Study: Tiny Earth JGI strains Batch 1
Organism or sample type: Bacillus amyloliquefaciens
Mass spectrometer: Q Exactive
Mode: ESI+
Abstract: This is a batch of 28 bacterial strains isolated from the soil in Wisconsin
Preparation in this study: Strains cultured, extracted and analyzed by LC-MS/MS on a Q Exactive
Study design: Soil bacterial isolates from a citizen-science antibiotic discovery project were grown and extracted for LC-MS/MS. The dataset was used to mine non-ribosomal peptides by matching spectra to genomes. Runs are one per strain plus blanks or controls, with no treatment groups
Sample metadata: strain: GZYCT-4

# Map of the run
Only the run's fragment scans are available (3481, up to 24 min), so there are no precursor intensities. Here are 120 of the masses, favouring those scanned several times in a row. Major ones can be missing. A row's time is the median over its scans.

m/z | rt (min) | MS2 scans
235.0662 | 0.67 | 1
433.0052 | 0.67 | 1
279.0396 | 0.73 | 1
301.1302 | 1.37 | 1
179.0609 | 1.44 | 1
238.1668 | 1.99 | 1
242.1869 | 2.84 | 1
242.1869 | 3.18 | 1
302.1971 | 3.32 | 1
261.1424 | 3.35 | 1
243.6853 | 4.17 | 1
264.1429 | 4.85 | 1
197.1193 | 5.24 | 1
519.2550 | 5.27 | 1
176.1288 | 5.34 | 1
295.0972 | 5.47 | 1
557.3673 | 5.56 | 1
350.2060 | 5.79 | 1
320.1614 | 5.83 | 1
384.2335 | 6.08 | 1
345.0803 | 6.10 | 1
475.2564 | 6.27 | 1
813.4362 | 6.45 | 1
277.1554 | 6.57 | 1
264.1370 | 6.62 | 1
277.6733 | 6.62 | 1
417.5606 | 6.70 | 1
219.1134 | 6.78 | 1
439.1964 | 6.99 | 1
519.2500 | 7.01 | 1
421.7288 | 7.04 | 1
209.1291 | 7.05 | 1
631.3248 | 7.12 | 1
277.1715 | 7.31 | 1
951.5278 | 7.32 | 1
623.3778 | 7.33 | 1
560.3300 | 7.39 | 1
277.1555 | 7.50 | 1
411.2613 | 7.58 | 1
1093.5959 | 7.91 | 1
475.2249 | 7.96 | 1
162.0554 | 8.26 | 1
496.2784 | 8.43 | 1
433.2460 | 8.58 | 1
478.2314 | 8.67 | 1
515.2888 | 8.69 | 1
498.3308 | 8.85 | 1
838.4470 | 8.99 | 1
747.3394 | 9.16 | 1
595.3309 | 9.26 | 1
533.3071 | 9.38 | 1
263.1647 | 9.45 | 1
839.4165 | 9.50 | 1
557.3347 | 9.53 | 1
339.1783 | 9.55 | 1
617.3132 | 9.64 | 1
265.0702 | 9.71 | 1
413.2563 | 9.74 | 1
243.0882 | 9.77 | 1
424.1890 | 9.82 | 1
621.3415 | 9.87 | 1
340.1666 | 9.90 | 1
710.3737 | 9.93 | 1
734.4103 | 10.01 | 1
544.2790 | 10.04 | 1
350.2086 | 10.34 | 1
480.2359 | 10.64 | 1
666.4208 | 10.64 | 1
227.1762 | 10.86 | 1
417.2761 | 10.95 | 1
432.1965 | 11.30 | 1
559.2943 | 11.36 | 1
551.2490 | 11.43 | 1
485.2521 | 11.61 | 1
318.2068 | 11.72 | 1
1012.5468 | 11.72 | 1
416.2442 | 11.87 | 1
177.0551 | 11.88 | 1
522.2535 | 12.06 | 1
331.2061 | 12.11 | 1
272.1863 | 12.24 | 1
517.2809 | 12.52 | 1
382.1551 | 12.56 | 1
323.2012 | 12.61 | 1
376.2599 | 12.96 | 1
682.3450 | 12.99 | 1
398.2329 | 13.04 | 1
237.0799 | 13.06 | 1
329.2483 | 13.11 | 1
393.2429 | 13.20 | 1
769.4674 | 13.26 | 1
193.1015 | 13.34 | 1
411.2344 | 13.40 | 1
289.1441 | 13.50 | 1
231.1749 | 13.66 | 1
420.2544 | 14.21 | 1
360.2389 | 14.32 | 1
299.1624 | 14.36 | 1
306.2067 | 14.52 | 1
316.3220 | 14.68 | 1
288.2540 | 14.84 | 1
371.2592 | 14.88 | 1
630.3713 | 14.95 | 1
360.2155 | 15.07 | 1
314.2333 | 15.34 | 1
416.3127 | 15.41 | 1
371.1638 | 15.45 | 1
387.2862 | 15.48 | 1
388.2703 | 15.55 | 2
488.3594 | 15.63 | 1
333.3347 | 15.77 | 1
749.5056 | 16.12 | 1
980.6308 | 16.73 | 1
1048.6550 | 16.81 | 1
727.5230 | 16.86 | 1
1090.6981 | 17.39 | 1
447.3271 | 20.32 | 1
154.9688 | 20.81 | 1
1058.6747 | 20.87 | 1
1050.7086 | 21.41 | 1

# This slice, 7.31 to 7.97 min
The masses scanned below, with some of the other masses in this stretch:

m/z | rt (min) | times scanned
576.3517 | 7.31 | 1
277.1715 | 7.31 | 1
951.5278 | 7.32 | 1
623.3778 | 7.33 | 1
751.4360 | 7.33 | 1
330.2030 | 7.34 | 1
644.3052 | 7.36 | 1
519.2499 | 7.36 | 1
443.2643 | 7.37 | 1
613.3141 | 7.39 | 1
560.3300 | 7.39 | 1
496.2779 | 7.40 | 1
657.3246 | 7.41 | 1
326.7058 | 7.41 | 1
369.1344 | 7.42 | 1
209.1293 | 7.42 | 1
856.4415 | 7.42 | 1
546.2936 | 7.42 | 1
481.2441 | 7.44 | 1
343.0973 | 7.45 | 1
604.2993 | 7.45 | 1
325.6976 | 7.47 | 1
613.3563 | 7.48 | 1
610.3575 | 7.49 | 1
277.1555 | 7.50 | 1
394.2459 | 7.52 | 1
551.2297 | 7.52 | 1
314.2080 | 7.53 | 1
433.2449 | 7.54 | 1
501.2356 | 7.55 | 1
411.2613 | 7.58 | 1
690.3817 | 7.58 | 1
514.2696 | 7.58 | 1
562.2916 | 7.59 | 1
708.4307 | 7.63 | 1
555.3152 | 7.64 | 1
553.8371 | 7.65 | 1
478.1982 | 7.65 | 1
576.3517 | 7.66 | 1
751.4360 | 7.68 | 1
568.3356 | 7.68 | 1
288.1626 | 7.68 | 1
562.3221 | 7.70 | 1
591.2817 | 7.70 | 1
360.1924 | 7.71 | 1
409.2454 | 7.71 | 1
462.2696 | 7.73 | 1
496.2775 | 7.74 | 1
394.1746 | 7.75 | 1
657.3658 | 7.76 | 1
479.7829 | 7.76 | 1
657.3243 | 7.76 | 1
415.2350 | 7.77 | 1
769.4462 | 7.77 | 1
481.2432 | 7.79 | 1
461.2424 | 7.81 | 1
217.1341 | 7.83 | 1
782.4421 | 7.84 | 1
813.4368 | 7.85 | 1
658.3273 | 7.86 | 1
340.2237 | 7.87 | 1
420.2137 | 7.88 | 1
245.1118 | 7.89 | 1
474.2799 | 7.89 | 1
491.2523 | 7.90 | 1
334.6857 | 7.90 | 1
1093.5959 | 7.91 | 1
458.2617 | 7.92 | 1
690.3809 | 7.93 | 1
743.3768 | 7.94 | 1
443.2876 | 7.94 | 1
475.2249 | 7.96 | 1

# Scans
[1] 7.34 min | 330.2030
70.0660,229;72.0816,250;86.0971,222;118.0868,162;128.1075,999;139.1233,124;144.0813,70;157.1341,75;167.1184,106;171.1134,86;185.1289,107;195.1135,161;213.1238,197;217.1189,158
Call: C15H28N3O5+; most likely C15H27N3O5 as [M+H]+. No structure assigned. Likely class: Carboxylic acids and derivatives.
Peaks:
- 70.0660 C4H8N+
- 72.0816 C4H10N+
- 86.0971 C5H12N+
- 118.0868 C5H12NO2+
- 128.1075 C7H14NO+
- 139.1233 C8H15N2+
- 144.0813 C10H10N+
- 157.1341 C8H17N2O+
- 167.1184 C9H15N2O+
- 171.1134 C8H15N2O2+
- 185.1289 C9H17N2O2+
- 195.1135 C10H15N2O2+
- 213.1238 C10H17N2O3+
- 217.1189 C9H17N2O4+

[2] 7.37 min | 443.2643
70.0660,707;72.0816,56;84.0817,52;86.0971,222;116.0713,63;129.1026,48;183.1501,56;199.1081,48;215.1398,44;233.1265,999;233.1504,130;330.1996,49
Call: Tentative composition C22H36N4NaO4+.
Peaks:
- 70.0660 C4H8N+
- 72.0816 C4H10N+
- 84.0817 C5H10N+
- 86.0971 C5H12N+
- 116.0713 C5H10NO2+
- 129.1026 C6H13N2O+
- 183.1501 C10H19N2O+
- 199.1081 C9H15N2O3+
- 215.1398 C10H19N2O3+
- 233.1265 C11H18N2NaO2+
- 233.1504 C10H21N2O4+

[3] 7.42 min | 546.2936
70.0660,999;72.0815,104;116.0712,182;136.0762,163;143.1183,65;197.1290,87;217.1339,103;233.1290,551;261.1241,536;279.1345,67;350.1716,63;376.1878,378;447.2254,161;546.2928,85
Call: [M+H]+ of C27H39N5O7; a weak lead is CC(N)C(=O)NC(C(=O)N1CCCC1C(=O)NC(Cc1ccc(O)cc1)C(=O)N1CCCC1C(=O)O)C(C)C or something close to it. Likely class: Polypeptides.
Possible structures for C27H39N5O7 [M+H]+ (probability):
- 34% CC(N)C(=O)NC(C(=O)N1CCCC1C(=O)NC(Cc1ccc(O)cc1)C(=O)N1CCCC1C(=O)O)C(C)C
- 66% not listed
Peaks:
- 70.0660 C4H8N+
- 72.0815 C4H10N+
- 116.0712 C5H10NO2+
- 136.0762 C8H10NO+
- 143.1183 C7H15N2O+
- 197.1290 C10H17N2O2+
- 217.1339 C13H17N2O+
- 233.1290 C13H17N2O2+
- 261.1241 C14H17N2O3+
- 279.1345 C14H19N2O4+
- 350.1716 C17H24N3O5+
- 376.1878 C19H26N3O5+
- 447.2254 C22H31N4O6+
- 546.2928 C27H40N5O7+ precursor

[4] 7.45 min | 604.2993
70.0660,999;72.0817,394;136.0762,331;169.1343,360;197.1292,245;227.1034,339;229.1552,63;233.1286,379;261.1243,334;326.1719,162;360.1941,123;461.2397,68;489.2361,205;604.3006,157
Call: Likely beta-casochemotide-1, CC(C)C(NC(=O)C1CCCN1C(=O)C(N)Cc1ccc(O)cc1)C(=O)NC(CCC(=O)O)C(=O)N1CCCC1C(=O)O or a close isomer (C29H41N5O9, [M+H]+). Likely class: Polypeptides.
Peaks:
- 70.0660 C4H8N+
- 72.0817 C4H10N+
- 136.0762 C8H10NO+
- 169.1343 C9H17N2O+
- 197.1292 C10H17N2O2+
- 227.1034 C10H15N2O4+
- 229.1552 C11H21N2O3+
- 233.1286 C13H17N2O2+
- 261.1243 C14H17N2O3+
- 326.1719 C15H24N3O5+
- 360.1941 C19H26N3O4+
- 489.2361 C24H33N4O7+
- 604.3006 C29H42N5O9+ precursor

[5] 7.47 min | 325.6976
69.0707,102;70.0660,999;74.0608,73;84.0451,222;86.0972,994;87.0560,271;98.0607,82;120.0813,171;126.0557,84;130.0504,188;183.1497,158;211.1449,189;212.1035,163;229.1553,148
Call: Low-mass fragments fit 120.0813 C8H10N+, 98.0607 C5H8NO+, 87.0560 C3H7N2O+, 86.0972 C5H12N+, 84.0451 C4H6NO+, 74.0608 C3H8NO+. No confident formula. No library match.

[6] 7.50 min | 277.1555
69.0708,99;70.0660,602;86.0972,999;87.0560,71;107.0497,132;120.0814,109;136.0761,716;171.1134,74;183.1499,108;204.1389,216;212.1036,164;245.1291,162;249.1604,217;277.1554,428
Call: C15H21N2O3+; most likely C15H20N2O3 as [M+H]+. No structure assigned. Likely class: Carboxylic acids and derivatives.
Peaks:
- 69.0708 C5H9+
- 70.0660 C4H8N+
- 86.0972 C5H12N+
- 87.0560 C3H7N2O+
- 107.0497 C7H7O+
- 120.0814 C8H10N+
- 136.0761 C8H10NO+
- 171.1134 C8H15N2O2+
- 204.1389 C13H18NO+
- 245.1291 C14H17N2O2+
- 249.1604 C14H21N2O2+
- 277.1554 C15H21N2O3+ precursor

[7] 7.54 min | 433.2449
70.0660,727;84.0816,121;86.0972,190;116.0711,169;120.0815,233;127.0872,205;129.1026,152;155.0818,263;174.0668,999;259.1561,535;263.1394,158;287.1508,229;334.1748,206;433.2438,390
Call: Low-mass fragments fit 155.0818 C7H11N2O2+, 129.1026 C6H13N2O+, 127.0872 C6H11N2O+, 120.0815 C8H10N+, 116.0711 C5H10NO2+, 86.0972 C5H12N+. No confident formula. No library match.

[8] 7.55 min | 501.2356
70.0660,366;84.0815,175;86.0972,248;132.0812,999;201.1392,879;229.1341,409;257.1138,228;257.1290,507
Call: Tentative composition C25H33N4O7+.
Peaks:
- 70.0660 C4H8N+
- 84.0815 C5H10N+
- 86.0972 C5H12N+
- 132.0812 C9H10N+
- 201.1392 C13H17N2+
- 229.1341 C14H17N2O+
- 257.1138 C11H17N2O5+
- 257.1290 C15H17N2O2+

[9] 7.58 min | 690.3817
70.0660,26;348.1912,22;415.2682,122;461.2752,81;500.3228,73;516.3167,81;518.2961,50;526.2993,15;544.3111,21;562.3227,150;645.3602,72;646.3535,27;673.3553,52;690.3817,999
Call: [M+Na]+ of C31H53N7O9; a weak lead is CCC(C)C(N)C(=O)N1CCCC1C(=O)N1CCCC1C(=O)NC(CC(C)C)C(=O)NC(C(=O)NC(CCC(N)=O)C(=O)O)C(C)O or something close to it. Likely class: Polypeptides. This ion alone may not settle the call.
Peaks:
- 70.0660 C4H8N+
- 645.3602 C30H50N6NaO8+
- 673.3553 C31H50N6NaO9+
- 690.3817 C31H53N7NaO9+ precursor

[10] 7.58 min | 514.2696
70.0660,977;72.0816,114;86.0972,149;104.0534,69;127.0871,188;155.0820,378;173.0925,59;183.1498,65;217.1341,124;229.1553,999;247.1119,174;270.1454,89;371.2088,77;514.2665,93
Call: Low-mass fragments fit 173.0925 C7H13N2O3+, 155.0820 C7H11N2O2+, 127.0871 C6H11N2O+, 86.0972 C5H12N+. No confident formula. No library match.

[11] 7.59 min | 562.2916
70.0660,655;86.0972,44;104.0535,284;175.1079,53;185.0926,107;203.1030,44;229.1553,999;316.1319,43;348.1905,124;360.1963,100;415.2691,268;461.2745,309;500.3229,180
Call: C24H44N5O8S+; most likely C24H43N5O8S as [M+H]+. No structure assigned. A better scan would help confirm this.
Possible structures for C24H43N5O8S [M+H]+ (probability):
- 6% CSCCC(NC(=O)C(NC(=O)C(N)C(C)O)C(C)O)C(=O)N1CCCC1C(=O)NC(CC(C)C)C(=O)O (in silico)
- 4% CCC(C)C(NC(=O)C1CCCN1C(=O)C(CCSC)NC(=O)C(NC(=O)C(N)C(C)O)C(C)O)C(=O)O (in silico)
- 90% not listed
Peaks:
- 70.0660 C4H8N+
- 86.0972 C5H12N+
- 104.0535 C4H10NS+
- 175.1079 C7H15N2O3+
- 185.0926 C8H13N2O3+
- 203.1030 C8H15N2O4+
- 229.1553 C11H21N2O3+
- 360.1963 C16H30N3O4S+
- 415.2691 C20H37N3O6+•
- 461.2745 C21H39N3O8+•
- 500.3229 C24H44N4O7+•

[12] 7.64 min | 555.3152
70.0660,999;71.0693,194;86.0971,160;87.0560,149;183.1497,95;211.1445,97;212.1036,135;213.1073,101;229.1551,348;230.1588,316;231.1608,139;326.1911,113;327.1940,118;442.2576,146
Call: C25H43N6O8+; most likely C25H42N6O8 as [M+H]+. No structure assigned. Likely class: Polypeptides. A better scan would help confirm this.
Possible structures for C25H42N6O8 [M+H]+ (probability):
- 8% CC(C)CC(NC(=O)C1CCCN1C(=O)C1CCCN1)C(=O)NC(C(=O)NC(CCC(N)=O)C(=O)O)C(C)O (in silico)
- 4% CCC(C)C(NC(=O)C1CCCN1C(=O)C1CCCN1)C(=O)NC(C(=O)NC(CCC(N)=O)C(=O)O)C(C)O (in silico)
- 88% not listed
Peaks:
- 70.0660 C4H8N+
- 86.0971 C5H12N+
- 87.0560 C3H7N2O+
- 183.1497 C10H19N2O+
- 211.1445 C11H19N2O2+
- 212.1036 C9H14N3O3+
- 229.1551 C11H21N2O3+

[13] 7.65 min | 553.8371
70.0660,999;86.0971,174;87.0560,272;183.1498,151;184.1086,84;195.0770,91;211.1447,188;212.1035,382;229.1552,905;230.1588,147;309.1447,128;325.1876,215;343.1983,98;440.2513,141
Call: Low-mass fragments fit 87.0560 C3H7N2O+, 86.0971 C5H12N+. No confident formula. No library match.

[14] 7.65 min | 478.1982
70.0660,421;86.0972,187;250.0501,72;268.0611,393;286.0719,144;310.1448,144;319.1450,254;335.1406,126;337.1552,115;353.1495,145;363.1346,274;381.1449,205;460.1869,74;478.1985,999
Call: Low-mass fragments fit 86.0972 C5H12N+. No confident formula. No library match.

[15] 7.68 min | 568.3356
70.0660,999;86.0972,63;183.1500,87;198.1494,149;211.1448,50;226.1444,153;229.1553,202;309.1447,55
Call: [M+H]+ of C27H45N5O8; a weak lead is CCC(C)C(NC(=O)C1CCCN1C(=O)C(NC(=O)C1CCCN1C(=O)C(N)CCC(=O)O)C(C)CC)C(=O)O or something close to it.
Peaks:
- 70.0660 C4H8N+
- 86.0972 C5H12N+
- 183.1500 C10H19N2O+
- 198.1494 C11H20NO2+
- 211.1448 C11H19N2O2+
- 226.1444 C12H20NO3+
- 229.1553 C11H21N2O3+

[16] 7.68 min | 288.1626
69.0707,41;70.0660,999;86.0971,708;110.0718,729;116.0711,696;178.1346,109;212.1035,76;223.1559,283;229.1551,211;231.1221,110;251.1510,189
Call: Low-mass fragments fit 116.0711 C5H10NO2+, 86.0971 C5H12N+. No confident formula. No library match.

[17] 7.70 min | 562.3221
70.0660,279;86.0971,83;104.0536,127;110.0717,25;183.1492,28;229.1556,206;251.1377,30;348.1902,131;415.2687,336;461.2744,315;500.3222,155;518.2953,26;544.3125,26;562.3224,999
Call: [M+Na]+ of C26H45N5O7; a weak lead is CCC(C)C(N)C(=O)N1CCCC1C(=O)N1CCCC1C(=O)NC(CC(C)C)C(=O)NC(C(=O)O)C(C)O or something close to it. Likely class: Polypeptides.
Possible structures for C26H45N5O7 [M+Na]+ (probability):
- 26% CCC(C)C(N)C(=O)N1CCCC1C(=O)N1CCCC1C(=O)NC(CC(C)C)C(=O)NC(C(=O)O)C(C)O
- 5% CCC(C)C(N)C(=O)N1CCCC1C(=O)N1CCCC1C(=O)NC(C(=O)NC(C(=O)O)C(C)O)C(C)CC (in silico)
- 3% CC(C)CC(N)C(=O)N1CCCC1C(=O)N1CCCC1C(=O)NC(CC(C)C)C(=O)NC(C(=O)O)C(C)O (in silico)
- 3% CCC(C)C(NC(=O)C1CCCN1C(=O)C1CCCN1C(=O)C(N)CC(C)C)C(=O)NC(C(=O)O)C(C)O (in silico)
- 63% not listed
Peaks:
- 70.0660 C4H8N+
- 86.0971 C5H12N+
- 110.0717 C5H8N3+
- 183.1492 C10H19N2O+
- 229.1556 C11H21N2O3+
- 251.1377 C11H20N2NaO3+
- 461.2744 C22H38N4NaO5+
- 500.3222 C25H43N5NaO4+
- 518.2953 C24H41N5NaO6+
- 544.3125 C26H43N5NaO6+
- 562.3224 C26H45N5NaO7+ precursor

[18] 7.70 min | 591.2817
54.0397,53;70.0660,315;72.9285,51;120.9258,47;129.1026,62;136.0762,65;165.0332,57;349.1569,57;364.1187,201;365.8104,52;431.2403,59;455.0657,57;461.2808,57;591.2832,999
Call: Low-mass fragments fit 136.0762 C8H10NO+, 129.1026 C6H13N2O+. No confident formula. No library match.

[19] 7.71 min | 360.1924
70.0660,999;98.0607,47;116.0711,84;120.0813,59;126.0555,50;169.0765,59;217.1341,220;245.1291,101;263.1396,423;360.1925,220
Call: [M+H]+ of C19H25N3O4; a weak lead is Pro-Pro-Phe, O=C(O)C(Cc1ccccc1)NC(=O)C1CCCN1C(=O)C1CCCN1 or something close to it. Likely class: Polypeptides.
Possible structures for C19H25N3O4 [M+H]+ (probability):
- 35% Pro-Pro-Phe, O=C(O)C(Cc1ccccc1)NC(=O)C1CCCN1C(=O)C1CCCN1
- 4% Pro-Phe-Pro, O=C(NC(Cc1ccccc1)C(=O)N1CCCC1C(=O)O)C1CCCN1
- 61% not listed
Peaks:
- 70.0660 C4H8N+
- 98.0607 C5H8NO+
- 116.0711 C5H10NO2+
- 120.0813 C8H10N+
- 126.0555 C6H8NO2+
- 169.0765 C11H9N2+
- 217.1341 C13H17N2O+
- 245.1291 C14H17N2O2+
- 263.1396 C14H19N2O3+
- 360.1925 C19H26N3O4+ precursor

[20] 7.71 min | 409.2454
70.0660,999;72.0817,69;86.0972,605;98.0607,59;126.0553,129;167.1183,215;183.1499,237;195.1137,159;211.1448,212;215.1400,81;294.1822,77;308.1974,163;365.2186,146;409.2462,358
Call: Tentative composition C20H33N4O5+.
Peaks:
- 70.0660 C4H8N+
- 72.0817 C4H10N+
- 86.0972 C5H12N+
- 98.0607 C5H8NO+
- 126.0553 C6H8NO2+
- 167.1183 C9H15N2O+
- 183.1499 C10H19N2O+
- 195.1137 C10H15N2O2+
- 211.1448 C11H19N2O2+
- 215.1400 C10H19N2O3+
- 294.1822 C15H24N3O3+
- 308.1974 C16H26N3O3+
- 365.2186 C18H29N4O4+
- 409.2462 C20H33N4O5+ precursor

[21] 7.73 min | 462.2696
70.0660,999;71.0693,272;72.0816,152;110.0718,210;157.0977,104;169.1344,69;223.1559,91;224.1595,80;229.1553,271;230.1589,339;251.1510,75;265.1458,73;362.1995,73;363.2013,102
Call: Low-mass fragments fit 169.1344 C9H17N2O+, 157.0977 C7H13N2O2+, 110.0718 C5H8N3+. No confident formula. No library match.

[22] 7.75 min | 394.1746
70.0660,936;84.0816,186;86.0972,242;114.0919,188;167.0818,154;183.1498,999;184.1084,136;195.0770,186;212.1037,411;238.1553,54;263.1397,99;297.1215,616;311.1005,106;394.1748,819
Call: C20H25N3NaO4+; most likely C20H25N3O4 as [M+Na]+. No structure assigned. A better scan would help confirm this.
Peaks:
- 70.0660 C4H8N+
- 84.0816 C5H10N+
- 86.0972 C5H12N+
- 114.0919 C6H12NO+
- 167.0818 C8H11N2O2+
- 183.1498 C10H19N2O+
- 184.1084 C8H14N3O2+
- 195.0770 C9H11N2O3+
- 212.1037 C9H14N3O3+
- 238.1553 C12H20N3O2+
- 263.1397 C14H19N2O3+
- 297.1215 C15H18N2NaO3+
- 311.1005 C15H16N2NaO4+
- 394.1748 C20H25N3NaO4+ precursor

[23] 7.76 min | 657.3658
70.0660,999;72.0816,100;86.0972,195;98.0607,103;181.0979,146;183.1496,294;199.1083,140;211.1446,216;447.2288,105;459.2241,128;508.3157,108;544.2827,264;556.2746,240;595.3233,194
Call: Low-mass fragments fit 98.0607 C5H8NO+, 86.0972 C5H12N+. No confident formula. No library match.

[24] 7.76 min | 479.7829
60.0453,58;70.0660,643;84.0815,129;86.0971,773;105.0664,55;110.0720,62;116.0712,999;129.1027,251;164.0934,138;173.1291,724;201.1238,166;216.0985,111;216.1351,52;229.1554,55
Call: Low-mass fragments fit 173.1291 C8H17N2O2+, 164.0934 C7H10N5+, 129.1027 C6H13N2O+, 116.0712 C5H10NO2+, 110.0720 C5H8N3+, 105.0664 C3H9N2O2+, 86.0971 C5H12N+, 84.0815 C5H10N+. No confident formula. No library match.

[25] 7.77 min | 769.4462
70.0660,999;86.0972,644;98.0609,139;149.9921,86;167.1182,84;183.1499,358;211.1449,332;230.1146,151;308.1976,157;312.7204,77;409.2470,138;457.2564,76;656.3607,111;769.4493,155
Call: Low-mass fragments fit 167.1182 C9H15N2O+, 86.0972 C5H12N+. No confident formula. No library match.

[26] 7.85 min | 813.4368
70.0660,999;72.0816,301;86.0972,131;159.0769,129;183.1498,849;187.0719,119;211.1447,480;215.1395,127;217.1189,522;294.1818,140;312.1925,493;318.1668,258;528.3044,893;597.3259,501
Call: C36H61N8O13+; most likely C36H60N8O13 as [M+H]+. No structure assigned. A better scan would help confirm this.
Peaks:
- 70.0660 C4H8N+
- 72.0816 C4H10N+
- 86.0972 C5H12N+
- 159.0769 C6H11N2O3+
- 183.1498 C10H19N2O+
- 187.0719 C7H11N2O4+
- 211.1447 C11H19N2O2+
- 215.1395 C10H19N2O3+
- 217.1189 C9H17N2O4+
- 294.1818 C15H24N3O3+
- 312.1925 C15H26N3O4+
- 318.1668 C13H24N3O6+

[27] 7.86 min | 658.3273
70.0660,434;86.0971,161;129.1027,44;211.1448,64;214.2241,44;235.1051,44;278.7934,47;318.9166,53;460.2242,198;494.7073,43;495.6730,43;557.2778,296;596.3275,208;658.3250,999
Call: Tentative composition C30H46N6NaO9+. What was isolated is the M+1 isotope of that ion.

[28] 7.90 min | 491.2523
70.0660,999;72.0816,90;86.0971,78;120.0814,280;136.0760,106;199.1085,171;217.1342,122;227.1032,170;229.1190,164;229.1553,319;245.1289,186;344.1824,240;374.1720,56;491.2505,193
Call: C24H35N4O7+; most likely C24H34N4O7 as [M+H]+. No structure assigned. A better scan would help confirm this.
Possible structures for C24H34N4O7 [M+H]+ (probability):
- 13% CC(C)C(NC(=O)C(CCC(=O)O)NC(=O)C1CCCN1C(=O)C(N)Cc1ccccc1)C(=O)O (in silico)
- 87% not listed
Peaks:
- 70.0660 C4H8N+
- 72.0816 C4H10N+
- 86.0971 C5H12N+
- 120.0814 C8H10N+
- 136.0760 C8H10NO+
- 199.1085 C9H15N2O3+
- 217.1342 C13H17N2O+
- 227.1032 C10H15N2O4+
- 229.1190 C10H17N2O4+
- 229.1553 C11H21N2O3+
- 245.1289 C14H17N2O2+
- 344.1824 C15H26N3O6+
- 374.1720 C19H24N3O5+
- 491.2505 C24H35N4O7+ precursor

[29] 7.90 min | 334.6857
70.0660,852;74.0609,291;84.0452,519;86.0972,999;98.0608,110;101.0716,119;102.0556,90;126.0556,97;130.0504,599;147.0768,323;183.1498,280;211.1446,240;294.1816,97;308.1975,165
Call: Low-mass fragments fit 130.0504 C5H8NO3+, 126.0556 C6H8NO2+, 102.0556 C4H8NO2+, 101.0716 C4H9N2O+, 98.0608 C5H8NO+, 86.0972 C5H12N+, 84.0452 C4H6NO+. No confident formula. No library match.

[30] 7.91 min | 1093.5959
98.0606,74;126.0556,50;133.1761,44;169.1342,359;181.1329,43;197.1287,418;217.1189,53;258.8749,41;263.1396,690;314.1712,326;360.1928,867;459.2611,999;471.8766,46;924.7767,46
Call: Low-mass fragments fit 169.1342 C9H17N2O+, 98.0606 C5H8NO+. No confident formula. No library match.

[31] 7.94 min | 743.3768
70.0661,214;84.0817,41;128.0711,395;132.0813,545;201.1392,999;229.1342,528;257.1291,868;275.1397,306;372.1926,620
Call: Possibly a dimer of the ion at 372.1926. Low-mass fragments fit 132.0813 C9H10N+, 128.0711 C6H10NO2+. No confident formula. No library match.

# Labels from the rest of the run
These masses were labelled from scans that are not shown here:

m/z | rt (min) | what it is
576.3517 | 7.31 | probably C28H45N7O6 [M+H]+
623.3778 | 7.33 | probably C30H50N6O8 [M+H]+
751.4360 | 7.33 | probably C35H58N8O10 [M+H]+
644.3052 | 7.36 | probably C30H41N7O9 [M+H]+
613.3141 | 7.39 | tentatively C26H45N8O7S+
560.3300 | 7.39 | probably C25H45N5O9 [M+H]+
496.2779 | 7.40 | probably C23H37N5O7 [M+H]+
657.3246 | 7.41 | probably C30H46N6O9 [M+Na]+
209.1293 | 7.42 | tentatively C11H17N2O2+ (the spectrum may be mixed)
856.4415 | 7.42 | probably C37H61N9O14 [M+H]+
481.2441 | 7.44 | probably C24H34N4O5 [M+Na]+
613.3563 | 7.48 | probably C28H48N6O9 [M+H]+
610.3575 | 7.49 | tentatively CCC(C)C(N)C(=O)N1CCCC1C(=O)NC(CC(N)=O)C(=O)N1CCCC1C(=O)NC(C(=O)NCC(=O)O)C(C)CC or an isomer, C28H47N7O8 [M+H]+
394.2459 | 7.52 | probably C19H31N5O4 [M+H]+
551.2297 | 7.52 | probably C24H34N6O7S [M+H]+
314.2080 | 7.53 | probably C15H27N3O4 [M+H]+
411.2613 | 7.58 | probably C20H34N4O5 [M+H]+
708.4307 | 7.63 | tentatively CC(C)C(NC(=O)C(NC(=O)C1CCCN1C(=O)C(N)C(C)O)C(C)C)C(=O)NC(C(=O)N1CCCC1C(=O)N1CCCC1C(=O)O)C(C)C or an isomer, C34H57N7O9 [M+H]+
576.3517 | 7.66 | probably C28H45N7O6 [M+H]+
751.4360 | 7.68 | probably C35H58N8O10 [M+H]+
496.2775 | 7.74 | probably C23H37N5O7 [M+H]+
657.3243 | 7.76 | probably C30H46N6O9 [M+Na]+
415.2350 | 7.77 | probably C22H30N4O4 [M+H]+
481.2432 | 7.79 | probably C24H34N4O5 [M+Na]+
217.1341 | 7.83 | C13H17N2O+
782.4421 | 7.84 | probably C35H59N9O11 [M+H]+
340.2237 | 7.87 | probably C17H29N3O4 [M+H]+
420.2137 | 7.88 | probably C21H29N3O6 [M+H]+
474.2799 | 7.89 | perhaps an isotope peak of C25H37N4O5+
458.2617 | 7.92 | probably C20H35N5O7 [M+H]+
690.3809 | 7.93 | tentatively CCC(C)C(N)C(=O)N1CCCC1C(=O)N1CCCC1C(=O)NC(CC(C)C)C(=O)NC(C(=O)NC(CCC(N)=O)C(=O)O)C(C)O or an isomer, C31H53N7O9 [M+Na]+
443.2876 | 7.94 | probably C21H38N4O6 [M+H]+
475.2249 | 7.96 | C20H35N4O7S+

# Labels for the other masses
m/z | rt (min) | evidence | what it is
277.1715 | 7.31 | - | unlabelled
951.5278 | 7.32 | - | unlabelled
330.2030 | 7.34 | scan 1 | probably C15H27N3O5 [M+H]+
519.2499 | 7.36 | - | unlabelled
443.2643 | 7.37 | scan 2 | tentatively C22H36N4NaO4+
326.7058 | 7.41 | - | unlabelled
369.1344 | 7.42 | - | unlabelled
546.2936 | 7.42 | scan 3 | tentatively CC(N)C(=O)NC(C(=O)N1CCCC1C(=O)NC(Cc1ccc(O)cc1)C(=O)N1CCCC1C(=O)O)C(C)C or an isomer, C27H39N5O7 [M+H]+
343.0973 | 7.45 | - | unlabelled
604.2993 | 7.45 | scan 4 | likely beta-casochemotide-1 or an isomer, C29H41N5O9 [M+H]+
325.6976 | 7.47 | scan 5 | unlabelled
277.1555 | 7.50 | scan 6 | probably C15H20N2O3 [M+H]+
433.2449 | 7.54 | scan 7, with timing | probably [M+Na]+ of the molecule that gives 411.2613 (C20H34N4O5)
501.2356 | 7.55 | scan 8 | tentatively C25H33N4O7+
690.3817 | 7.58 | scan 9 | tentatively CCC(C)C(N)C(=O)N1CCCC1C(=O)N1CCCC1C(=O)NC(CC(C)C)C(=O)NC(C(=O)NC(CCC(N)=O)C(=O)O)C(C)O or an isomer, C31H53N7O9 [M+Na]+
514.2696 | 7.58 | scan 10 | unlabelled
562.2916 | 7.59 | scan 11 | probably C24H43N5O8S [M+H]+
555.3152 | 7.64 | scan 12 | probably C25H42N6O8 [M+H]+
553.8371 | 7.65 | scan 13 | unlabelled
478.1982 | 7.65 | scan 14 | unlabelled
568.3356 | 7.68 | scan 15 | tentatively CCC(C)C(NC(=O)C1CCCN1C(=O)C(NC(=O)C1CCCN1C(=O)C(N)CCC(=O)O)C(C)CC)C(=O)O or an isomer, C27H45N5O8 [M+H]+
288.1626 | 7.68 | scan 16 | unlabelled
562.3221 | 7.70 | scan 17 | tentatively CCC(C)C(N)C(=O)N1CCCC1C(=O)N1CCCC1C(=O)NC(CC(C)C)C(=O)NC(C(=O)O)C(C)O or an isomer, C26H45N5O7 [M+Na]+
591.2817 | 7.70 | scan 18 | unlabelled
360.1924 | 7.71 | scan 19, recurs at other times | tentatively Pro-Pro-Phe or an isomer, C19H25N3O4 [M+H]+ (perhaps background, or a peak's tail)
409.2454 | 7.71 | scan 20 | tentatively C20H33N4O5+
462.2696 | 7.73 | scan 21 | unlabelled
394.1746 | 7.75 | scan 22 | probably C20H25N3O4 [M+Na]+
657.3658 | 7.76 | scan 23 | unlabelled
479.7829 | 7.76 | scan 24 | unlabelled
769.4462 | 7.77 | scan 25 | unlabelled
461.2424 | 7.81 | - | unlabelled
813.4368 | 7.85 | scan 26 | probably C36H60N8O13 [M+H]+
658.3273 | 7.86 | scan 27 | perhaps an isotope peak of C30H46N6NaO9+
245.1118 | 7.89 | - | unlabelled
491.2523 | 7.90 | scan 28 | probably C24H34N4O7 [M+H]+
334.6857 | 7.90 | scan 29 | unlabelled
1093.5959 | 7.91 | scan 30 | unlabelled
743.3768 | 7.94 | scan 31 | unlabelled

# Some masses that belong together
- At 7.58 min, 2 masses probably come from one molecule, C20H34N4O5: 411.2613 [M+H]+ and 433.2449 [M+Na]+.